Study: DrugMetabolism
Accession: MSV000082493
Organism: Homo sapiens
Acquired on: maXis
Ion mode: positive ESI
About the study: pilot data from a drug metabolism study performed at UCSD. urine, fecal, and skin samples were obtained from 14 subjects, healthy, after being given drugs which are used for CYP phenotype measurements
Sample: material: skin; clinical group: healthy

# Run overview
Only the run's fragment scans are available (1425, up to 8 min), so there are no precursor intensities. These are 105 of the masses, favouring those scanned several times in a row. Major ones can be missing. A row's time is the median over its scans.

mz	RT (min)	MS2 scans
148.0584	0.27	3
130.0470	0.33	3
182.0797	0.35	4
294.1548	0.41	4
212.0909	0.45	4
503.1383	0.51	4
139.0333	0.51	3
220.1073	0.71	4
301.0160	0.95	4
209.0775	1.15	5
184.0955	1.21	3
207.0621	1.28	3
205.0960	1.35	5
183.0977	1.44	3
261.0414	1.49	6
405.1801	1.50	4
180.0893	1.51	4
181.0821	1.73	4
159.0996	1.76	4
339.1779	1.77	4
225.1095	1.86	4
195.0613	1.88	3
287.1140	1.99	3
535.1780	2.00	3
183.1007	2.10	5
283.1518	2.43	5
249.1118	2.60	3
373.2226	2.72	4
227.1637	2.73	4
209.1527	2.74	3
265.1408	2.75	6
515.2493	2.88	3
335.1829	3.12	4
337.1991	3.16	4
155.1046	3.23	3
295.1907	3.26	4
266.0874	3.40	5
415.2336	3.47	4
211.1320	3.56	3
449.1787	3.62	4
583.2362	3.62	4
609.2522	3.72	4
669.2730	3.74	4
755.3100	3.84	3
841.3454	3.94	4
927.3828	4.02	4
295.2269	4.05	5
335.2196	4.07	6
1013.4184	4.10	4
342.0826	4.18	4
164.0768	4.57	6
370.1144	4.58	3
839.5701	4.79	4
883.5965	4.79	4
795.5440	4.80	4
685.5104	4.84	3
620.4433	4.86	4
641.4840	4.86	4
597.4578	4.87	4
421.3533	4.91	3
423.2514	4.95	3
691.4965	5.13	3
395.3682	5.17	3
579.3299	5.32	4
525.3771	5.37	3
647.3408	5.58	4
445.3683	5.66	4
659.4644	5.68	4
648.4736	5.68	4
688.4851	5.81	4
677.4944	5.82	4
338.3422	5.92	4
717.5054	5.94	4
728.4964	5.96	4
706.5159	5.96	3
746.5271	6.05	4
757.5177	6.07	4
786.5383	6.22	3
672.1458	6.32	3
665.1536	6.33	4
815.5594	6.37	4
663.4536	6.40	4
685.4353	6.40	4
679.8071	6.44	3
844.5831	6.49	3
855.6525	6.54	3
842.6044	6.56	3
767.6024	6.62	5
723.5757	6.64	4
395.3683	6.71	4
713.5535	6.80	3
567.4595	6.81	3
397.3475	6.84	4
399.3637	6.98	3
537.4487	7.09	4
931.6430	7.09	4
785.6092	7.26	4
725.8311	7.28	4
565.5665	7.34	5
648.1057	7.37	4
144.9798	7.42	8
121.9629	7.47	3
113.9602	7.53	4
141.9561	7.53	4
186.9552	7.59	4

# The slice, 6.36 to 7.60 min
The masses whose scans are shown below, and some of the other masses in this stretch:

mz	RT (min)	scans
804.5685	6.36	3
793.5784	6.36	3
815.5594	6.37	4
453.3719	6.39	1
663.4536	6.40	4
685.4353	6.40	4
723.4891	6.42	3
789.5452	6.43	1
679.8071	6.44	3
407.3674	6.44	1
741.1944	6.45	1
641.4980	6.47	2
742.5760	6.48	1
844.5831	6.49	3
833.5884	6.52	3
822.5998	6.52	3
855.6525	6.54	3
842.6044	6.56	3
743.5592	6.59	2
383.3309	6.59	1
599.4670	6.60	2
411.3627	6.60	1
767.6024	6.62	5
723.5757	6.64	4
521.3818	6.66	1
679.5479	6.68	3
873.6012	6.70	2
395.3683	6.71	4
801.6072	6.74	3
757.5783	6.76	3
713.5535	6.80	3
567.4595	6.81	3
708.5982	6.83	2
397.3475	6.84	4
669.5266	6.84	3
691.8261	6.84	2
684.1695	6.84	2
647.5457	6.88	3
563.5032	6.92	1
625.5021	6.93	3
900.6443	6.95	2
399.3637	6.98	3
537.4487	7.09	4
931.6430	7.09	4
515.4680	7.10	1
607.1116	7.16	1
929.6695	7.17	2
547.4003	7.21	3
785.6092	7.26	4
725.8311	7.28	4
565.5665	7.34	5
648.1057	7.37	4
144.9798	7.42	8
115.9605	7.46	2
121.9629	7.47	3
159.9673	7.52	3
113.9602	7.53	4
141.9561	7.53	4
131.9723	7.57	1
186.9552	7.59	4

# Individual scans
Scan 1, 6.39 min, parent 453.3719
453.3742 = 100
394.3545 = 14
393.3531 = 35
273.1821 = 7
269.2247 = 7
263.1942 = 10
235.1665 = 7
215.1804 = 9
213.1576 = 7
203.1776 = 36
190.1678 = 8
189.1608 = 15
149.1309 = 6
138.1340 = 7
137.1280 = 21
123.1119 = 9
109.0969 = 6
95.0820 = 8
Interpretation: Peaks explained: 393.3531 C29H45+, 273.1821 C18H25O2+, 269.2247 C20H29+, 235.1665 C15H23O2+, 215.1804 C16H23+, 203.1776 C15H23+. Composition C31H49O2+; not identified further. Confidence 0.96.
Ranked candidates for C31H48O2 [M+H]+: COC(=O)C12CCC(C)(C)CC1C1=CCC3C4(C)CC=CC(C)(C)C4CCC3(C)C1(C)CC2 (21%); COC(=O)C12CCC(C)(C)CC1C1=CCC3C4(C)CCC(=C(C)C)C4CCC3(C)C1(C)CC2 (13%); COC(=O)C12CCC(C)(C)CC1C1=CCC3C4(C)CCC(C)C(C)=C4CCC3(C)C1(C)CC2 (8%); COC(=O)C12CCC(C)(C)CC1C1=CCC3C4(C)CC=C(C(C)C)C4CCC3(C)C1(C)CC2 (5%); COC(=O)C12CCC(C)(C)CC1C1=CCC3C4(C)CCC(C)=C(C)C4CCC3(C)C1(C)CC2 (4%); other (49%)

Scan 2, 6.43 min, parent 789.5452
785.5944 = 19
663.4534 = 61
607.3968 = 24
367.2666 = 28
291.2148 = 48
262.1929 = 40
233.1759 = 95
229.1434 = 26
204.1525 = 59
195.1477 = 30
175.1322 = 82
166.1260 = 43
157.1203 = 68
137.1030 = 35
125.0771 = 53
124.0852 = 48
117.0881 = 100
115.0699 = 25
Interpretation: Tentative composition C46H78O8P+. This ion alone may not settle the call.

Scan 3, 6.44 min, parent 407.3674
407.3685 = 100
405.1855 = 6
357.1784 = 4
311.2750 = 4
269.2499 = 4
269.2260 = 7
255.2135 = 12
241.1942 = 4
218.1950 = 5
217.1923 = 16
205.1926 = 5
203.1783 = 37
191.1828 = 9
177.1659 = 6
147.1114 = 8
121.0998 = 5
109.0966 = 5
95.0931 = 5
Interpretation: Composition C30H47+; not identified further. This scan alone may not settle the call. Confidence 0.97.

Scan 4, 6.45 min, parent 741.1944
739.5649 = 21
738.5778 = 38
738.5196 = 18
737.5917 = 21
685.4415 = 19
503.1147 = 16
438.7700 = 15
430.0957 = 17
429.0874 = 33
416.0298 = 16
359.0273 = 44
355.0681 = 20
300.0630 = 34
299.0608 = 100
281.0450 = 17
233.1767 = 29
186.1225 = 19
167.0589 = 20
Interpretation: Likely siloxane background ion. This scan alone may not settle the call. Confidence 0.93.

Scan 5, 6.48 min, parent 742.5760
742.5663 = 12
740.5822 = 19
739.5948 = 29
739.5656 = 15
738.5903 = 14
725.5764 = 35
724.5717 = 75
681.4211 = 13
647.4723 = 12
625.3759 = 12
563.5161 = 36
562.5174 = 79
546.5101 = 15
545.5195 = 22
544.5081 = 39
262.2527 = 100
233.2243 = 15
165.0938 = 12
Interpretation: Likely formula C42H79NO9 ([M+H]+, ion C42H80NO9+). This scan alone may not settle the call. Confidence 0.82.

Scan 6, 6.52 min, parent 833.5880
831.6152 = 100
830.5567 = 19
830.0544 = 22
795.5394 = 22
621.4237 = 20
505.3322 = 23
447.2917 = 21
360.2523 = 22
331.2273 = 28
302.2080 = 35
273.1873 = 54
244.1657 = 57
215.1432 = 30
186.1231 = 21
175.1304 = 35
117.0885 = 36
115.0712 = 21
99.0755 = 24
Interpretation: Tentative composition C48H83NO8P+. What was isolated is the M+1 isotope of that ion.

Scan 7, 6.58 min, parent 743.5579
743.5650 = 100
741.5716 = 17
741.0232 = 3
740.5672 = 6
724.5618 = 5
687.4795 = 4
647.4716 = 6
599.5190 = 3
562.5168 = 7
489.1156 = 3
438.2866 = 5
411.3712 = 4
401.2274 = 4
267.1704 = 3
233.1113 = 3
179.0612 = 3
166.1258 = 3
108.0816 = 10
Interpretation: By mass alone: 108.0816 C7H10N+. No confident formula. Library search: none.

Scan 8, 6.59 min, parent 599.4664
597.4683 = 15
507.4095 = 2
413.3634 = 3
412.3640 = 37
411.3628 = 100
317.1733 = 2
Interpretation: Likely formula C38H62O5 ([M+H]+, ion C38H63O5+). Confidence 0.73.
Ranked candidates for C38H62O5 [M+H]+: CCC(CCC(C)C1CCC2C3C(=O)C=C4CC(OC(=O)CCCCCCCC(=O)O)CCC4(C)C3CCC12C)C(C)C (in silico) (15%); other (85%)

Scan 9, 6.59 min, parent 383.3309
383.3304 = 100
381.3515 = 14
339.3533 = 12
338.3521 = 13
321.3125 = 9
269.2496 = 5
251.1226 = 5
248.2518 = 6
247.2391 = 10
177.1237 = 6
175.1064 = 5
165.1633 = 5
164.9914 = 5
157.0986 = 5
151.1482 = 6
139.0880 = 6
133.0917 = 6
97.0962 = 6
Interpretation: Tentative composition C27H43O+. This scan alone may not settle the call.

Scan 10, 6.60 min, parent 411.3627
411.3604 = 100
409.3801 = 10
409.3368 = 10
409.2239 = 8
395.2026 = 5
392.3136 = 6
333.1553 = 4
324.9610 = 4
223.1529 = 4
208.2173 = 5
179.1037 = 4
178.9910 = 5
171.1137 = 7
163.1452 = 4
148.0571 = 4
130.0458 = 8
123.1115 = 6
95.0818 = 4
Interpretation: Tentative composition C29H47O+. This scan alone may not settle the call.

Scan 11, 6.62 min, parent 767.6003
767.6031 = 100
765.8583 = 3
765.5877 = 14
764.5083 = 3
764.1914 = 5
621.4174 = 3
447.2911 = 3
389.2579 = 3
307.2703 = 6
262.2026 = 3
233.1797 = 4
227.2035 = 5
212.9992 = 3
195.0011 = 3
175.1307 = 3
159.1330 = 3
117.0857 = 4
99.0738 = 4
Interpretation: No confident formula. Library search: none.

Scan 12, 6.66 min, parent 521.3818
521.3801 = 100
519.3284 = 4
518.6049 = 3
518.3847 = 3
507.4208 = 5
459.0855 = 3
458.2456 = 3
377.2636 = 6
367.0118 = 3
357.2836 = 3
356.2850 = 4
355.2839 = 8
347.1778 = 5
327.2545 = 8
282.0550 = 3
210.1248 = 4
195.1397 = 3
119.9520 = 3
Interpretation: Tentative composition C29H54NaO6+. This scan alone may not settle the call.

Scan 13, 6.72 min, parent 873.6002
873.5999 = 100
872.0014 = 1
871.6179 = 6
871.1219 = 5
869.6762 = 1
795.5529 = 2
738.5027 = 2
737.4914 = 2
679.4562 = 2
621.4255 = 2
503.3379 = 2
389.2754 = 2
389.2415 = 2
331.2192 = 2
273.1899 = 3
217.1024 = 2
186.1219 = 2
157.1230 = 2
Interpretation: Precursor loses C6H6 to 795.5529. By mass alone: 157.1230 C9H17O2+. No confident formula. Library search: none.

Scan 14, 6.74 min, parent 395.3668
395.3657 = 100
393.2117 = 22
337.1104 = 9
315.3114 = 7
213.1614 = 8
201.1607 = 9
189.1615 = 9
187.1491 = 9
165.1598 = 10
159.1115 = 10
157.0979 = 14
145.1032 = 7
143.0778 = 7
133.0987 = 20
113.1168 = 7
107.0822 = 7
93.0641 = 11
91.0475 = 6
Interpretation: Tentative composition C29H47+. This scan alone may not settle the call.

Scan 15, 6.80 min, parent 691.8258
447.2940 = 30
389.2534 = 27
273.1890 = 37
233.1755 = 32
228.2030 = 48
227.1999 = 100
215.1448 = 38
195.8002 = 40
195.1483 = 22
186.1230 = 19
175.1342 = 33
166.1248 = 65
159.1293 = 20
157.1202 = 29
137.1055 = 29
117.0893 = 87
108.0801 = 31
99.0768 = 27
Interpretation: No confident formula. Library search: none.

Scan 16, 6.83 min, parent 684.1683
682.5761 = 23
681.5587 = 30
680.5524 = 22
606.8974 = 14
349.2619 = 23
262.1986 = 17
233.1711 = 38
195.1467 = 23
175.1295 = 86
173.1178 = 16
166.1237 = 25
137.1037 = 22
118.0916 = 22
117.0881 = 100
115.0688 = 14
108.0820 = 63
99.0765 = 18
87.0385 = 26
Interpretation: No confident formula. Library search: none.

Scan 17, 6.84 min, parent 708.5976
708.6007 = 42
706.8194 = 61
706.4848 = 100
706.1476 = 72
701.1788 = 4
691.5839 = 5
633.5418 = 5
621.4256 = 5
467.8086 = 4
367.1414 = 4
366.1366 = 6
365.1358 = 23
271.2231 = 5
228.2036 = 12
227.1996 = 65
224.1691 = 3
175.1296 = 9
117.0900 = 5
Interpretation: Assigned product ions: 227.1996 C14H27O2+, 117.0900 C6H13O2+. Tentative composition C39H82NO9+. Some main peaks are unassigned, so the spectrum may be mixed.

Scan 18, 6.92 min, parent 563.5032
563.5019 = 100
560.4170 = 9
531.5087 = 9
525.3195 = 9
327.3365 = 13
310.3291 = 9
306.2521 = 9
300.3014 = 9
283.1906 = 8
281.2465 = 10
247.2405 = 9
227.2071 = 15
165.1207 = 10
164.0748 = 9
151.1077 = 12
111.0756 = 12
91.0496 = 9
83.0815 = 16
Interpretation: Tentative composition C36H67O4+. This scan alone may not settle the call.

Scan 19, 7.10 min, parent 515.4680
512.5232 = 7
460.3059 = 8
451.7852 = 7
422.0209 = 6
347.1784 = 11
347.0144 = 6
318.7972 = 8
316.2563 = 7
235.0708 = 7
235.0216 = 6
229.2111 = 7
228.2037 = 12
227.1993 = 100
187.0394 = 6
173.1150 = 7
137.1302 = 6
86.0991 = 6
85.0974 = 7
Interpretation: Candidate ion formulas, none certain: C31H63O5+, score 0.21. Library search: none.

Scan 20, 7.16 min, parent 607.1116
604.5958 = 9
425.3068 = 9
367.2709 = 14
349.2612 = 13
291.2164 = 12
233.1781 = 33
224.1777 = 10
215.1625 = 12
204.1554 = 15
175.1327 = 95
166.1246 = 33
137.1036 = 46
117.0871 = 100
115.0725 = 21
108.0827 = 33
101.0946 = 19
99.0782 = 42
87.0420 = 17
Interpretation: By mass alone: 87.0420 C4H7O2+. No confident formula. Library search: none.

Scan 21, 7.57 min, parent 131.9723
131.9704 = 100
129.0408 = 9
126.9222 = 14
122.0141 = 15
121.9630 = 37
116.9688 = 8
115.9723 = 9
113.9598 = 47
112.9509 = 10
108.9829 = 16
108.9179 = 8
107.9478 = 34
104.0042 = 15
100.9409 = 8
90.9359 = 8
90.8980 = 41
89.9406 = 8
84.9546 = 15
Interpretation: Likely inorganic or metal-containing ion. This scan alone may not settle the call. Confidence 0.78.

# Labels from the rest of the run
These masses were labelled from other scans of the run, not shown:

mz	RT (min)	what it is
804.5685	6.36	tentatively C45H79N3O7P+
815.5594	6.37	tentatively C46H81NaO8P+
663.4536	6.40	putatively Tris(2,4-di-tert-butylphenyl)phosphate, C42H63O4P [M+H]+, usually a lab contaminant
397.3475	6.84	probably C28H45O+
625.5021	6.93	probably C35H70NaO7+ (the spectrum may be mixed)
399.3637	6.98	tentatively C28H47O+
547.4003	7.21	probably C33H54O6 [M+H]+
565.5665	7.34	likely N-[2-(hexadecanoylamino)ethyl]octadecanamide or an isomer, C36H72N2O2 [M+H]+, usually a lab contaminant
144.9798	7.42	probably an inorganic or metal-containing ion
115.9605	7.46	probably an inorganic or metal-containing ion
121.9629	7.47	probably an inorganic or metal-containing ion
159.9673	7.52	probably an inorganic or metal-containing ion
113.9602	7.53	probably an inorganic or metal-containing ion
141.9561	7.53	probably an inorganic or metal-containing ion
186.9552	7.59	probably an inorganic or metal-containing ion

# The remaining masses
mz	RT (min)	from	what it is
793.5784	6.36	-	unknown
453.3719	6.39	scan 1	C31H49O2+
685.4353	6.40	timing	probably [M+Na]+ of the molecule that gives 663.4536 (putatively Tris(2,4-di-tert-butylphenyl)phosphate), usually a lab contaminant
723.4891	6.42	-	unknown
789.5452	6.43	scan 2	tentatively C46H78O8P+
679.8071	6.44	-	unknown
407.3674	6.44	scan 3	probably C30H47+
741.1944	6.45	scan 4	probably a siloxane background ion
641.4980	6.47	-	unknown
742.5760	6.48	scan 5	probably C42H79NO9 [M+H]+
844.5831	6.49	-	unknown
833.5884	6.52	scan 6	perhaps an isotope peak of C48H83NO8P+
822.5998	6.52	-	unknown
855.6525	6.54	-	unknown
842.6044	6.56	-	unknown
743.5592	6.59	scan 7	unknown
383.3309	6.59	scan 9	tentatively C27H43O+
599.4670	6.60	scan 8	probably C38H62O5 [M+H]+
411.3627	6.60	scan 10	tentatively C29H47O+
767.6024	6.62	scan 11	unknown
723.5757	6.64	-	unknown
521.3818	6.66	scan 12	tentatively C29H54NaO6+
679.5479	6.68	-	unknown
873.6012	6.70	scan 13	unknown
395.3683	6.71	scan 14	tentatively C29H47+
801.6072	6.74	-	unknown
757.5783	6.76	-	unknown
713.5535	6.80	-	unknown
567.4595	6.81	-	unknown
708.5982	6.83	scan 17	tentatively C39H82NO9+ (the spectrum may be mixed)
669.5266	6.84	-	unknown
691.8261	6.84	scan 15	unknown
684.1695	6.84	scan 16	unknown
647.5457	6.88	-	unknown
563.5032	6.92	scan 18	tentatively C36H67O4+
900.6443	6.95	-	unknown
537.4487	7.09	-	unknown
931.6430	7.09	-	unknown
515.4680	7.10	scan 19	unknown
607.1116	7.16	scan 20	unknown
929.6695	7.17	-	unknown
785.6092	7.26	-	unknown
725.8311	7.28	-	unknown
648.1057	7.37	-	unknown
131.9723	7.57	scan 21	probably an inorganic or metal-containing ion

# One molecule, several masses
- At 6.40 min, 2 masses probably come from one molecule, putatively Tris(2,4-di-tert-butylphenyl)phosphate (C42H63O4P), usually a lab contaminant: 663.4536 [M+H]+ and 685.4353 [M+Na]+.